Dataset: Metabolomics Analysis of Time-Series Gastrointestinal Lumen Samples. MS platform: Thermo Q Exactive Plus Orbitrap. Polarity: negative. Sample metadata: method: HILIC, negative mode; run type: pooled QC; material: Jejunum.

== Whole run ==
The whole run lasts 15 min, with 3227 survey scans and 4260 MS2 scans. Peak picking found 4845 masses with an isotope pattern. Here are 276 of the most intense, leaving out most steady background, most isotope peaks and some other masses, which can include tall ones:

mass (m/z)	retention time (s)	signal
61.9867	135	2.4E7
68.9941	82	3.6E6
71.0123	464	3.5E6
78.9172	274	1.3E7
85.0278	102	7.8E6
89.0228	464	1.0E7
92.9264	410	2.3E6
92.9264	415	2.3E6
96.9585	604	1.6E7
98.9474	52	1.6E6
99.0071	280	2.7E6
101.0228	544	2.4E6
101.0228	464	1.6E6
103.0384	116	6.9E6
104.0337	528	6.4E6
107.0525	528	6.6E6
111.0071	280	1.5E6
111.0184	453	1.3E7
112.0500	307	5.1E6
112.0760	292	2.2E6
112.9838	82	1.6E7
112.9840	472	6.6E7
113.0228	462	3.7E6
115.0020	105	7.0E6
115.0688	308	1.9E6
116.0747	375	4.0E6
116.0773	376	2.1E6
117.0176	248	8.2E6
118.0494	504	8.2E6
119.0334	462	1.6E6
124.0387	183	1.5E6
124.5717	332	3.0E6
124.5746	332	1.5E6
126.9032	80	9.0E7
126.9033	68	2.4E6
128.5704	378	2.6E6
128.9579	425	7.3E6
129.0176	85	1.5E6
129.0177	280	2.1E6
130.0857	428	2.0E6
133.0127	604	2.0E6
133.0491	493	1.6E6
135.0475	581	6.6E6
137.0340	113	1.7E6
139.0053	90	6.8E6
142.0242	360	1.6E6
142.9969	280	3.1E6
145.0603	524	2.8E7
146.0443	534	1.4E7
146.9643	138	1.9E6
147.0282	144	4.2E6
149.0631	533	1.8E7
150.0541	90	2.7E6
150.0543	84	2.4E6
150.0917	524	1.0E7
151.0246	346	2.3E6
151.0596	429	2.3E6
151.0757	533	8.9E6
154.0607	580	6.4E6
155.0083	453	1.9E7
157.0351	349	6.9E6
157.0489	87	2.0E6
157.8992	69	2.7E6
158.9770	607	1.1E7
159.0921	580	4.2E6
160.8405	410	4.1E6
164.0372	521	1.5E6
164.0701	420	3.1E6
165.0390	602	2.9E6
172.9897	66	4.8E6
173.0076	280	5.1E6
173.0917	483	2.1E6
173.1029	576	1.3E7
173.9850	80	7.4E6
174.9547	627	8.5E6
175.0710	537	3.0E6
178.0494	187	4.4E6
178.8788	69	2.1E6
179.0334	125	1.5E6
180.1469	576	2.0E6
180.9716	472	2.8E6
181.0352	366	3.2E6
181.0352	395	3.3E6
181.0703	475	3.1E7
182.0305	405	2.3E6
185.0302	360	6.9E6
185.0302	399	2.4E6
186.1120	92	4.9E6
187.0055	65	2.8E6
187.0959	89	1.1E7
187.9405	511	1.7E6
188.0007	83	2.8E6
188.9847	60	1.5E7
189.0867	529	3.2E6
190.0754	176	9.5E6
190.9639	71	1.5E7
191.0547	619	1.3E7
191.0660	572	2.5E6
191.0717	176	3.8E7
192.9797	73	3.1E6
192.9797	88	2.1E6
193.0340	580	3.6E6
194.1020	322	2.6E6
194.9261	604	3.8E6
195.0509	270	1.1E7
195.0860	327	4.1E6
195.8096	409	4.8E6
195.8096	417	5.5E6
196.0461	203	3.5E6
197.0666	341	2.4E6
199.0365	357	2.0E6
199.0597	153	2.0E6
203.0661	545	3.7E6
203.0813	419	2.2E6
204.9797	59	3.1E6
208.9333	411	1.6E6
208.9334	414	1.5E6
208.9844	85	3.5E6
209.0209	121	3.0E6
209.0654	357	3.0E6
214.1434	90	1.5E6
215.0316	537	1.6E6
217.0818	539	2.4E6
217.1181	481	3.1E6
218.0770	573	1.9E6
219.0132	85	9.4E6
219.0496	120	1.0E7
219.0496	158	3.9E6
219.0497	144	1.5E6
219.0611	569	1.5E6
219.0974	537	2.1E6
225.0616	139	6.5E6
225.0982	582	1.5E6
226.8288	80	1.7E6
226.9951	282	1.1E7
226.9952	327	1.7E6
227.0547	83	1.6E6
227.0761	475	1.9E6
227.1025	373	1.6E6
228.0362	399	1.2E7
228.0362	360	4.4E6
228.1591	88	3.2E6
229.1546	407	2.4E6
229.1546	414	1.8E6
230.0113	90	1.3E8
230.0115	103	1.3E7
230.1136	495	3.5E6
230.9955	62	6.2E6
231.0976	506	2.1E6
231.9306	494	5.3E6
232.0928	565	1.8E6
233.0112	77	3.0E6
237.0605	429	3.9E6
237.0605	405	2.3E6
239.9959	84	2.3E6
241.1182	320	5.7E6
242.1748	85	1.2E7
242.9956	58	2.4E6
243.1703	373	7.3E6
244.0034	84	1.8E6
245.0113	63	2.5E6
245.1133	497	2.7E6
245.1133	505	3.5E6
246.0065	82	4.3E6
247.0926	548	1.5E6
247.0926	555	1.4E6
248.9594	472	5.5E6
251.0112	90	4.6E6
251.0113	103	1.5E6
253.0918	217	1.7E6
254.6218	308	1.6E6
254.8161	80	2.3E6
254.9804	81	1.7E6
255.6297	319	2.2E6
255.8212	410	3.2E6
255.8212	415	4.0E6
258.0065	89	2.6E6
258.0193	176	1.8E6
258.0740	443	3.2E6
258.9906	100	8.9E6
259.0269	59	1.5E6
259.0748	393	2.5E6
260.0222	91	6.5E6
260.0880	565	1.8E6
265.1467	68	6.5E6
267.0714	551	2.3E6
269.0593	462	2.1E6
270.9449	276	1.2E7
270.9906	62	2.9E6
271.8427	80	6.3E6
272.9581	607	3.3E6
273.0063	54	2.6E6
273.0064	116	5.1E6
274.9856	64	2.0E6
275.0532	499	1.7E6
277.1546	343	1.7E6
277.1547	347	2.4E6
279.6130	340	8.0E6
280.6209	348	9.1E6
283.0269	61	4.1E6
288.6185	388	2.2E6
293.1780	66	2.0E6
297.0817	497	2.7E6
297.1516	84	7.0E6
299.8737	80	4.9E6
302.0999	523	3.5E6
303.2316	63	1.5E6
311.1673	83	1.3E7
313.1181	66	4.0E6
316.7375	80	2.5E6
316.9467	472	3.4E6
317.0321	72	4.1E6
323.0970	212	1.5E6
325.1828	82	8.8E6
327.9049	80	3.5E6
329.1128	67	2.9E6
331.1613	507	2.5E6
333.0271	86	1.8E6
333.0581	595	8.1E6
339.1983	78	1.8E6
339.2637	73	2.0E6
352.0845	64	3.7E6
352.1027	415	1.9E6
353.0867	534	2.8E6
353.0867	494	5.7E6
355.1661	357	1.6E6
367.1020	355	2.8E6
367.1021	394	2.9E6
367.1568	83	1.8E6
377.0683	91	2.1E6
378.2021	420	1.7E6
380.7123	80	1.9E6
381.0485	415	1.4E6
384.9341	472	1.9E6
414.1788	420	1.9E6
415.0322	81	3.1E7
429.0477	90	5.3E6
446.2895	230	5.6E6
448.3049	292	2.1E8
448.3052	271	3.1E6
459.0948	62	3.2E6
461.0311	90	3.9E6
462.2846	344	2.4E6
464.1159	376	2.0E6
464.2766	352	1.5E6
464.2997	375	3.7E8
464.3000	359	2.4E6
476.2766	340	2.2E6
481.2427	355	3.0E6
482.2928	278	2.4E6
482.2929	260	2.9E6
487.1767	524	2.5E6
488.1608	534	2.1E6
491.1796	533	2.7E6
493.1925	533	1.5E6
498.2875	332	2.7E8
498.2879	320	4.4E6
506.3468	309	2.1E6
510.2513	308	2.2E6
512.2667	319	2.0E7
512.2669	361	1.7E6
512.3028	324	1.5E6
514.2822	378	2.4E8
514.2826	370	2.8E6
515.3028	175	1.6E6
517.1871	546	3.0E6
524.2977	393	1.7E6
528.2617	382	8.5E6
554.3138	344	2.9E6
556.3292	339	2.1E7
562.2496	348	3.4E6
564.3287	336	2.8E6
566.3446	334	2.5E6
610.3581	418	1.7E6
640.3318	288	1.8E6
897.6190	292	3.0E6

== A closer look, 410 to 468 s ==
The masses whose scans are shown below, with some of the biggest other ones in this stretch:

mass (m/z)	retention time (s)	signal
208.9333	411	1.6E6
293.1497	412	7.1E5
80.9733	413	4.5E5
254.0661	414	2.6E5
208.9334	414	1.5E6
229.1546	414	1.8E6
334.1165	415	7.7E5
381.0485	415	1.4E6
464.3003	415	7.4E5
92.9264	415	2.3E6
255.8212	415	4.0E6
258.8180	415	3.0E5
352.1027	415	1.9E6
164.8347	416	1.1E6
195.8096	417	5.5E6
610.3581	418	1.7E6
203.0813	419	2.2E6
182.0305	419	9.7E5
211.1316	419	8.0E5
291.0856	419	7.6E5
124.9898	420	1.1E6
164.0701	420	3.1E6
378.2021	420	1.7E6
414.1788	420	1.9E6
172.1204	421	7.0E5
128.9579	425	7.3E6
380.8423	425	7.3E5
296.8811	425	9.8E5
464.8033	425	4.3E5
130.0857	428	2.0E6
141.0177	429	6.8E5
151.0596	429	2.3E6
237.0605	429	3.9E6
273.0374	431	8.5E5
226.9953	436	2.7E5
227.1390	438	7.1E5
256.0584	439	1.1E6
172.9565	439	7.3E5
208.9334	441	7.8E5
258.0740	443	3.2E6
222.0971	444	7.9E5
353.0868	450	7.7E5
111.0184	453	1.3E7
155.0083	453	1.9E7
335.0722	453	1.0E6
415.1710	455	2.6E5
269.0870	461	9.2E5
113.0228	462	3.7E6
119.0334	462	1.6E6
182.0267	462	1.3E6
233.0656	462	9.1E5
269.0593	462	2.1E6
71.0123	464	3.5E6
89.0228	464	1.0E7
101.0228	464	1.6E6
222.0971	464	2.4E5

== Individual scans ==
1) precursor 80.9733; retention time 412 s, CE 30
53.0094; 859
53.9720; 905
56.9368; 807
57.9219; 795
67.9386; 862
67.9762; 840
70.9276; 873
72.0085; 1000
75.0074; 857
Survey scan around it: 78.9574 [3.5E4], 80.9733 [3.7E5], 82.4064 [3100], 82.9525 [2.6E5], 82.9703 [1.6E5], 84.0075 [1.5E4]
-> Likely inorganic or metal-containing ion.

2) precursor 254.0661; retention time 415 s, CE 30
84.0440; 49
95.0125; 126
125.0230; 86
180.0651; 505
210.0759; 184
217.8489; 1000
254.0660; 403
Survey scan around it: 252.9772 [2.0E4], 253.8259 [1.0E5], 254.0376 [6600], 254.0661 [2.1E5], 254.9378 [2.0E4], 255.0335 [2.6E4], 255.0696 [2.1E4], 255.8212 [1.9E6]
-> Likely formula C11H13NO6 ([M-H]-, ion C11H12NO6-).

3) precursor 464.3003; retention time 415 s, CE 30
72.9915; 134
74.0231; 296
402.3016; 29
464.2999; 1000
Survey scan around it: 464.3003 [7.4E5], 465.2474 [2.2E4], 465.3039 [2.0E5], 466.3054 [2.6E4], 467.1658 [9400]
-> Tentatively glycocholic acid, CC(CCC(=O)NCC(=O)O)C1CCC2C3C(O)CC4CC(O)CCC4(C)C3CC(O)C12C (C26H43NO6, [M-H]-). Class: Steroids and steroid derivatives.
Peak formulas, by exact mass:
  72.9915: C2HO3-
  74.0231: C2H4NO2-
  464.2999: precursor
Structure candidates for C26H43NO6 [M-H]-, most likely first:
  glycocholic acid, CC(CCC(=O)NCC(=O)O)C1CCC2C3C(O)CC4CC(O)CCC4(C)C3CC(O)C12C, p=60%
  glycohyocholic acid, CC(CCC(=O)NCC(=O)O)C1CCC2C3C(O)C(O)C4CC(O)CCC4(C)C3CCC12C, p=4%
  not listed, p=36%

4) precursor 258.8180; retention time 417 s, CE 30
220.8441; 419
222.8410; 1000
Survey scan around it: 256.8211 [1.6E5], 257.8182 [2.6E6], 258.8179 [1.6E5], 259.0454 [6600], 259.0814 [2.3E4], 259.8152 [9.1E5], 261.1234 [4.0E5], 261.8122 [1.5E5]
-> Likely inorganic or metal-containing ion.

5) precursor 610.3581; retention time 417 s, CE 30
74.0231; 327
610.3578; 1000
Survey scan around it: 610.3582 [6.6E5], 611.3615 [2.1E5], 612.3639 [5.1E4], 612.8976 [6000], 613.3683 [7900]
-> Tentatively CC(CCC(=O)NCC(=O)O)C1CCC2C3CCC4CC(OC5OC(CO)C(O)C(O)C5O)CCC4(C)C3CC(O)C12C or a related isomer (C32H53NO10, [M-H]-).
Peak formulas, by exact mass:
  74.0231: C2H4NO2-
  610.3578: precursor

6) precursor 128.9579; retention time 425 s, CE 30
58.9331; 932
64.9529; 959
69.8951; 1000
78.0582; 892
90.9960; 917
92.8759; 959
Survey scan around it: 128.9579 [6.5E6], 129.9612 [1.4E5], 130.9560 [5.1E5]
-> Likely inorganic or metal-containing ion.

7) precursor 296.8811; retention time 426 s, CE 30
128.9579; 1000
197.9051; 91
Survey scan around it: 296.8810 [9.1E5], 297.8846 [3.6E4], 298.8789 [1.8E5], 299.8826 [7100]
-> Likely inorganic or metal-containing ion.

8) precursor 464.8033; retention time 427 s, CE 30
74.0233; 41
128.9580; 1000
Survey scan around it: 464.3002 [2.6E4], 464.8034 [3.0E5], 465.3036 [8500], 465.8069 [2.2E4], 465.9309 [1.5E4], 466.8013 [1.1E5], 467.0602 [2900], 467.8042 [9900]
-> Likely inorganic or metal-containing ion.

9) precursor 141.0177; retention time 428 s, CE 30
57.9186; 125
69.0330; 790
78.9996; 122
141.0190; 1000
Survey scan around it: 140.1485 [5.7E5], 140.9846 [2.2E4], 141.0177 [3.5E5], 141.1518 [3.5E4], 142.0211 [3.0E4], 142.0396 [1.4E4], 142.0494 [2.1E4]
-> Best ion formula, uncertain: C6H5O4-. A better scan would help confirm this.
Peak formulas, by exact mass:
  69.0330: C4H5O- (C2O3 lost)
  141.0190: precursor
Structure candidates for C6H6O4 [M-H]-, most likely first:
  2-Hydroxymuconate semialdehyde, O=C(O)C(=O)C=CC=CO, p=28%
  2-methyl-1,3-dioxepine-4,7-dione, CC1OC(=O)C=CC(=O)O1, p=3%
  3-(hydroxymethyl)-4-methylfuran-2,5-dione, CC1=C(CO)C(=O)OC1=O, p=3%
  O=CC=C(C=O)CC(=O)O (in silico), p=3%
  not listed, p=63%

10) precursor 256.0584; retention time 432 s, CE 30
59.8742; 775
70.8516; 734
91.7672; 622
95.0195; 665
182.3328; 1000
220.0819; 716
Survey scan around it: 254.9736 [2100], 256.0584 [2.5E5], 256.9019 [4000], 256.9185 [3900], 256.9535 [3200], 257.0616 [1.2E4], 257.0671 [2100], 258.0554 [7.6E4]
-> The ion is C8H15ClNO6-. A better scan would help confirm this. Much of the strong signal is not assigned to this ion.

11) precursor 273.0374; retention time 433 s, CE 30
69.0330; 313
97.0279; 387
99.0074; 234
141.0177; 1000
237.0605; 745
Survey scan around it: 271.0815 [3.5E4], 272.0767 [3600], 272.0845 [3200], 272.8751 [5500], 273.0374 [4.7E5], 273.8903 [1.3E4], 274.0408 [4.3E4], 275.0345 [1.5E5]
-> Best ion formula, uncertain: C8H14ClO8-.
Peak formulas, by exact mass:
  69.0330: C4H5O-
  97.0279: C5H5O2-
  99.0074: C4H3O3-
  141.0177: C6H5O4-
  237.0605: C8H13O8- (HCl lost)
Structure candidates for C8H14O8 [M+Cl]-, most likely first:
  O=C1OC(C(O)C(O)C(O)CO)C(O)C1O, p=21%
  O=C(O)C(=O)CC(O)C(O)C(O)C(O)CO, p=11%
  3,4,5-trihydroxy-6-(1,2,3-trihydroxypropyl)oxan-2-one, O=C1OC(C(O)C(O)CO)C(O)C(O)C1O, p=5%
  3-Deoxy-manno-oct-2-ulosonic acid, O=C(O)C1(O)CC(O)C(O)C(C(O)CO)O1, p=4%
  O=C(O)C1(O)CC(O)C(C(O)C(O)CO)O1, p=3%
  not listed, p=56%

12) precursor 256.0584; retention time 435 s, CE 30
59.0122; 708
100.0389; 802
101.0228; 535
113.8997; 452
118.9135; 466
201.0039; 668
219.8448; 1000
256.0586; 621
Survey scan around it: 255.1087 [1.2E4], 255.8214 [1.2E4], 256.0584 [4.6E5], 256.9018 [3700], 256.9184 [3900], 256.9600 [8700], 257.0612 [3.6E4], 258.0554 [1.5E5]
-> Best ion formula, uncertain: C8H15ClNO6-.
Peak formulas, by exact mass:
  59.0122: C2H3O2- (C6H12ClNO4 lost)
  100.0389: C4H6NO2- (C4H9ClO4 lost)
  101.0228: C4H5O3- (C4H10ClNO3 lost)
  256.0586: precursor

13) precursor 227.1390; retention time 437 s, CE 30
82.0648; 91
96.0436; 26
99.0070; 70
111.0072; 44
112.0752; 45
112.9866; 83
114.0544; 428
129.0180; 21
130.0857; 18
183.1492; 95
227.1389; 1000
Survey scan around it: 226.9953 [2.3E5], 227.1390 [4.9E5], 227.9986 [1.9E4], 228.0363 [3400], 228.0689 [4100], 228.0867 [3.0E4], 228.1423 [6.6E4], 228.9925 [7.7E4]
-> Likely Leucylproline, CC(C)CC(N)C(=O)N1CCCC1C(=O)O or a close isomer (C11H20N2O3, [M-H]-). Class: Carboxylic acids and derivatives.
Peak formulas, by exact mass:
  82.0648: C5H8N- (C6H11NO3 lost)
  96.0436: C5H6NO- (C6H13NO2 lost)
  99.0070: C4H3O3- (C7H16N2 lost)
  111.0072: C5H3O3- (C6H16N2 lost)
  112.0752: C6H10NO- (C5H9NO2 lost)
  114.0544: C5H8NO2- (C6H11NO lost)
  130.0857: C6H12NO2- (C5H7NO lost)
  183.1492: C10H19N2O- (CO2 lost)
  227.1389: precursor

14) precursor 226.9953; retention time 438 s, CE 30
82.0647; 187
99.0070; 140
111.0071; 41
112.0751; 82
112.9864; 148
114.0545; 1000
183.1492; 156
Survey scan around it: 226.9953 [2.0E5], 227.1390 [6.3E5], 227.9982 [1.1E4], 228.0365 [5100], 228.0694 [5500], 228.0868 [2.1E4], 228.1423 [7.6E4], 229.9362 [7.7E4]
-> Best ion formula, uncertain: C6H8ClO7-. The spectrum may be mixed.

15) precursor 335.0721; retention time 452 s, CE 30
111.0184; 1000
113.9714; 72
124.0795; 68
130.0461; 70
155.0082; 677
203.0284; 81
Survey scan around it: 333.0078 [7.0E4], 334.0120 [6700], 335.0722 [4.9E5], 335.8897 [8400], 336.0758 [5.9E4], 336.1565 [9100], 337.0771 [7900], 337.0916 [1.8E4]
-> Best ion formula, uncertain: C16H15O8-. This ion alone may not settle the call. Much of the strong signal is not assigned to this ion.

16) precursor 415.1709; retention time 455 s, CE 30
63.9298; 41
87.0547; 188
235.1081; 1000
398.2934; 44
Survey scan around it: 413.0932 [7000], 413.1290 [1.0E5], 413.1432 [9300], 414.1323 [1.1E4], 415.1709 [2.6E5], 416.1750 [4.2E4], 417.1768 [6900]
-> Mass differences fit C6H12O6 to 235.1081. Low-mass fragments fit 87.0547 C3H7N2O-. Ranked ion formulas (unconfirmed): C19H23N6O5- 0.14.

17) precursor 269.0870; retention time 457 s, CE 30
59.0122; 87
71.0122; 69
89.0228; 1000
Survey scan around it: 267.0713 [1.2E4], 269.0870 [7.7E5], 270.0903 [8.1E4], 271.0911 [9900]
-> The ion is C9H17O9-.
Peak formulas, by exact mass:
  59.0122: C2H3O2-
  71.0122: C3H3O2- (C6H14O7 lost)
  89.0228: C3H5O3- (C6H12O6 lost)
Structure candidates, most likely first:
  [(2S,3S,4R)-2,3,4,5-tetrahydroxypentyl] 2-hydroxypropanoate, CC(O)C(=O)OCC(O)C(O)C(O)CO as [M+HCOO]-, p=16%
  CC(O)C(=O)OC(O)C(O)C(O)C(O)C(O)CO as [M-H]-, p=9%
  not listed, p=75%

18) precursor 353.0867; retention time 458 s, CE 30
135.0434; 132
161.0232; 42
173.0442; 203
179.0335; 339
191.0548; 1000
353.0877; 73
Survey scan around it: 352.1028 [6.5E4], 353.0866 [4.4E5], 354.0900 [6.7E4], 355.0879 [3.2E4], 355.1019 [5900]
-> [M-H]-, C16H18O9, C(=Cc1ccc(O)c(O)c1)C(=O)OC1CC(O)(C(=O)O)CC(O)C1O, Chlorogenic Acid [level 2]. (Organooxygen compounds).
Peak formulas, by exact mass:
  135.0434: C8H7O2- from *C=Cc1ccc(O)c(O)c1
  161.0232: C9H5O3- from *C(=O)C=Cc1ccc(O)c(O)c1
  173.0442: C7H9O5- from *C1CC(O)(C(=O)O)CC(O)C1O
  179.0335: C9H7O4- caffeate
  191.0548: C7H11O6- quinate
  353.0877: precursor

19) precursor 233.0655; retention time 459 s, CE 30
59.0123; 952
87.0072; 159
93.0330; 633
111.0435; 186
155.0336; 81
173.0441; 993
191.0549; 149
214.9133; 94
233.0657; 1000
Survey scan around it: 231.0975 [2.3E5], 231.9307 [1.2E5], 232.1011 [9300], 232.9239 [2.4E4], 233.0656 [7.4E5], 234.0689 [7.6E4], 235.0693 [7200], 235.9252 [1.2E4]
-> The ion is C9H13O7-. Class: Organooxygen compounds.
Peak formulas, by exact mass:
  59.0123: C2H3O2- (C7H10O5 lost)
  87.0072: C3H3O3- (C6H10O4 lost)
  93.0330: C6H5O- (C3H8O6 lost)
  111.0435: C6H7O2- (C3H6O5 lost)
  155.0336: C7H7O4- (C2H6O3 lost)
  173.0441: C7H9O5- (C2H4O2 lost)
  191.0549: C7H11O6- (C2H2O lost)
  233.0657: precursor

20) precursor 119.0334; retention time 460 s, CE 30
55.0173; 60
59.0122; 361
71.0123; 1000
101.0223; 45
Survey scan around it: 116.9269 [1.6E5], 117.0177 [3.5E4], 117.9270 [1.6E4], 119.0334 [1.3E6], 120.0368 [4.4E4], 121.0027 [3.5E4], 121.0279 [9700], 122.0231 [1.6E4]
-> The ion is C4H7O4-.
Peak formulas, by exact mass:
  55.0173: C3H3O- (CH2O2 + H2O lost)
  59.0122: C2H3O2- (C2H4O2 lost)
  71.0123: C3H3O2- (CH4O2 lost)
  101.0223: C4H5O3- (H2O lost)

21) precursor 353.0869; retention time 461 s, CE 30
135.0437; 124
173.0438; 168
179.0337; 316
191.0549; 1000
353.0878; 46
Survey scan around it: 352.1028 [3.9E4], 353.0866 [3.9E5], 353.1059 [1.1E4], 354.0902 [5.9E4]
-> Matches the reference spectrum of Chlorogenic Acid. Formula C16H18O9, ion [M-H]-, structure O=C(C=Cc1ccc(O)c(O)c1)OC1CC(O)(C(=O)O)CC(O)C1O. Belongs to Organic oxygen compounds / Organooxygen compounds.
Peak formulas, by exact mass:
  135.0437: C8H7O2- from *C=Cc1ccc(O)c(O)c1
  173.0438: C7H9O5- from *C1CC(O)(C(=O)O)CC(O)C1O
  179.0337: C9H7O4- caffeate
  191.0549: C7H11O6- quinate
  353.0878: precursor

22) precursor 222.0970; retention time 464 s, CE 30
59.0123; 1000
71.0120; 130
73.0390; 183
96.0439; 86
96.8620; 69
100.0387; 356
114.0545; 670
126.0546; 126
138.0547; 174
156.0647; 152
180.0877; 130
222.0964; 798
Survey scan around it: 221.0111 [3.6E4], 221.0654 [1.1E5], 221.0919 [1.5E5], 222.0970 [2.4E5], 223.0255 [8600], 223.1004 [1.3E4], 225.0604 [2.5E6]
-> Likely formula C8H17NO6 ([M-H]-, ion C8H16NO6-). Class: Organooxygen compounds.
Peak formulas, by exact mass:
  59.0123: C2H3O2- (C6H13NO4 lost)
  71.0120: C3H3O2- (C5H13NO4 lost)
  96.0439: C5H6NO-
  100.0387: C4H6NO2- (C4H10O4 lost)
  114.0545: C5H8NO2- (C3H8O4 lost)
  126.0546: C6H8NO2-
  138.0547: C7H8NO2-
  156.0647: C7H10NO3-
  222.0964: precursor
Structure candidates for C8H17NO6 [M-H]-, most likely first:
  N-(1,3,4,5,6-pentahydroxyhexan-2-yl)acetamide, CC(=O)NC(CO)C(O)C(O)C(O)CO, p=41%
  N-[(2S,3R,4R,5R)-2,3,4,5,6-pentahydroxyhexyl]acetamide, CC(=O)NCC(O)C(O)C(O)C(O)CO, p=3%
  CC(=O)NC(CO)C(O)C(CO)OCO, p=3%
  not listed, p=53%

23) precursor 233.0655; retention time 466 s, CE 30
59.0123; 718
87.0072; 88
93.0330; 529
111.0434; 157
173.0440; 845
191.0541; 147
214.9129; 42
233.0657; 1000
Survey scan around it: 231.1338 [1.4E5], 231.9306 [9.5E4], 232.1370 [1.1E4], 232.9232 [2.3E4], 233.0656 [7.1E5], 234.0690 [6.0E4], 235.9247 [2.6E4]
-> The ion is C9H13O7-. Class: Organooxygen compounds.
Peak formulas, by exact mass:
  59.0123: C2H3O2- (C7H10O5 lost)
  87.0072: C3H3O3- (C6H10O4 lost)
  93.0330: C6H5O- (C3H8O6 lost)
  111.0434: C6H7O2- (C3H6O5 lost)
  173.0440: C7H9O5- (C2H4O2 lost)
  191.0541: C7H11O6- (C2H2O lost)
  233.0657: precursor

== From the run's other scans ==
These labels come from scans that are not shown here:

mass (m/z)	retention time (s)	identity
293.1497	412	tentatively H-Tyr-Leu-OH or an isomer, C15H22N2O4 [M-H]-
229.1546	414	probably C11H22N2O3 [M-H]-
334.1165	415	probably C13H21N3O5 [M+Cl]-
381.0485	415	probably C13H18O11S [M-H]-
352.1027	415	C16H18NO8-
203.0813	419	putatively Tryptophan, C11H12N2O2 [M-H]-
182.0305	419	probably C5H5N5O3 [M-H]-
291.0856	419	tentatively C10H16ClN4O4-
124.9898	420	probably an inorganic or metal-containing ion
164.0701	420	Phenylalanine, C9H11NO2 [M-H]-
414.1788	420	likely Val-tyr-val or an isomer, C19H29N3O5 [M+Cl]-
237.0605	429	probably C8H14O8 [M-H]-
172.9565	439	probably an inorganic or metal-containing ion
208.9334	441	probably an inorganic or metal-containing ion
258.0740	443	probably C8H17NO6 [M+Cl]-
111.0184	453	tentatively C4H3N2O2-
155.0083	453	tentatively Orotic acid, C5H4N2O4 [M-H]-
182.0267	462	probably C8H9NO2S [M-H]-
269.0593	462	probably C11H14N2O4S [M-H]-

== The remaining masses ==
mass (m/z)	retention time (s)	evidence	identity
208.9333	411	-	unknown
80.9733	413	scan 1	probably an inorganic or metal-containing ion
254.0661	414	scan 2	probably C11H13NO6 [M-H]-
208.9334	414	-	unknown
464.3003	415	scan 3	tentatively glycocholic acid, C26H43NO6 [M-H]-
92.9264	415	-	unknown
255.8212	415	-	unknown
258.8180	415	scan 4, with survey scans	probably an isotope peak of 255.8212
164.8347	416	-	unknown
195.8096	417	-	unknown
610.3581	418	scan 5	tentatively CC(CCC(=O)NCC(=O)O)C1CCC2C3CCC4CC(OC5OC(CO)C(O)C(O)C5O)CCC4(C)C3CC(O)C12C or an isomer, C32H53NO10 [M-H]-
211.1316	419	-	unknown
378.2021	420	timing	probably [M-H]- of the molecule that gives 414.1788 (likely Val-tyr-val or an isomer)
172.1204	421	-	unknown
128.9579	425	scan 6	probably an inorganic or metal-containing ion
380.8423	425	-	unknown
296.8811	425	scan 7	probably an inorganic or metal-containing ion
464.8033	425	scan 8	probably an inorganic or metal-containing ion
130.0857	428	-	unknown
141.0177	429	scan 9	tentatively C6H5O4-
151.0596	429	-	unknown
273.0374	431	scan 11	tentatively C8H14ClO8-
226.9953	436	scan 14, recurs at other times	tentatively C6H8ClO7- (the spectrum may be mixed) (perhaps background, or a peak's tail)
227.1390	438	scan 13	likely Leucylproline or an isomer, C11H20N2O3 [M-H]-
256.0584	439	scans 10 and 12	probably C8H15ClNO6- (the spectrum may be mixed)
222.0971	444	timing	probably [M-H]- of the molecule that gives 258.0740 (C8H17NO6)
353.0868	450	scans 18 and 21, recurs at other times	putatively Chlorogenic Acid, C16H18O9 [M-H]- (perhaps background, or a peak's tail)
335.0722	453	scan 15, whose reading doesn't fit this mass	unknown
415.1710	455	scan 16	unknown
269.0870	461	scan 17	C9H17O9-
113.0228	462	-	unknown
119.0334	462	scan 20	C4H7O4-
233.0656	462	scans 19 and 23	C9H13O7-
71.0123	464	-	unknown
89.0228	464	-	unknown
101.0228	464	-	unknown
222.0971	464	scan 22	probably C8H17NO6 [M-H]-

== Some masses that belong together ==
- At 420 s, 2 masses probably come from one molecule, likely Val-tyr-val or an isomer (C19H29N3O5): 414.1788 [M+Cl]- and 378.2021 [M-H]-.
- At 443 s, 2 masses probably come from one molecule, C8H17NO6: 258.0740 [M+Cl]- and 222.0971 [M-H]-.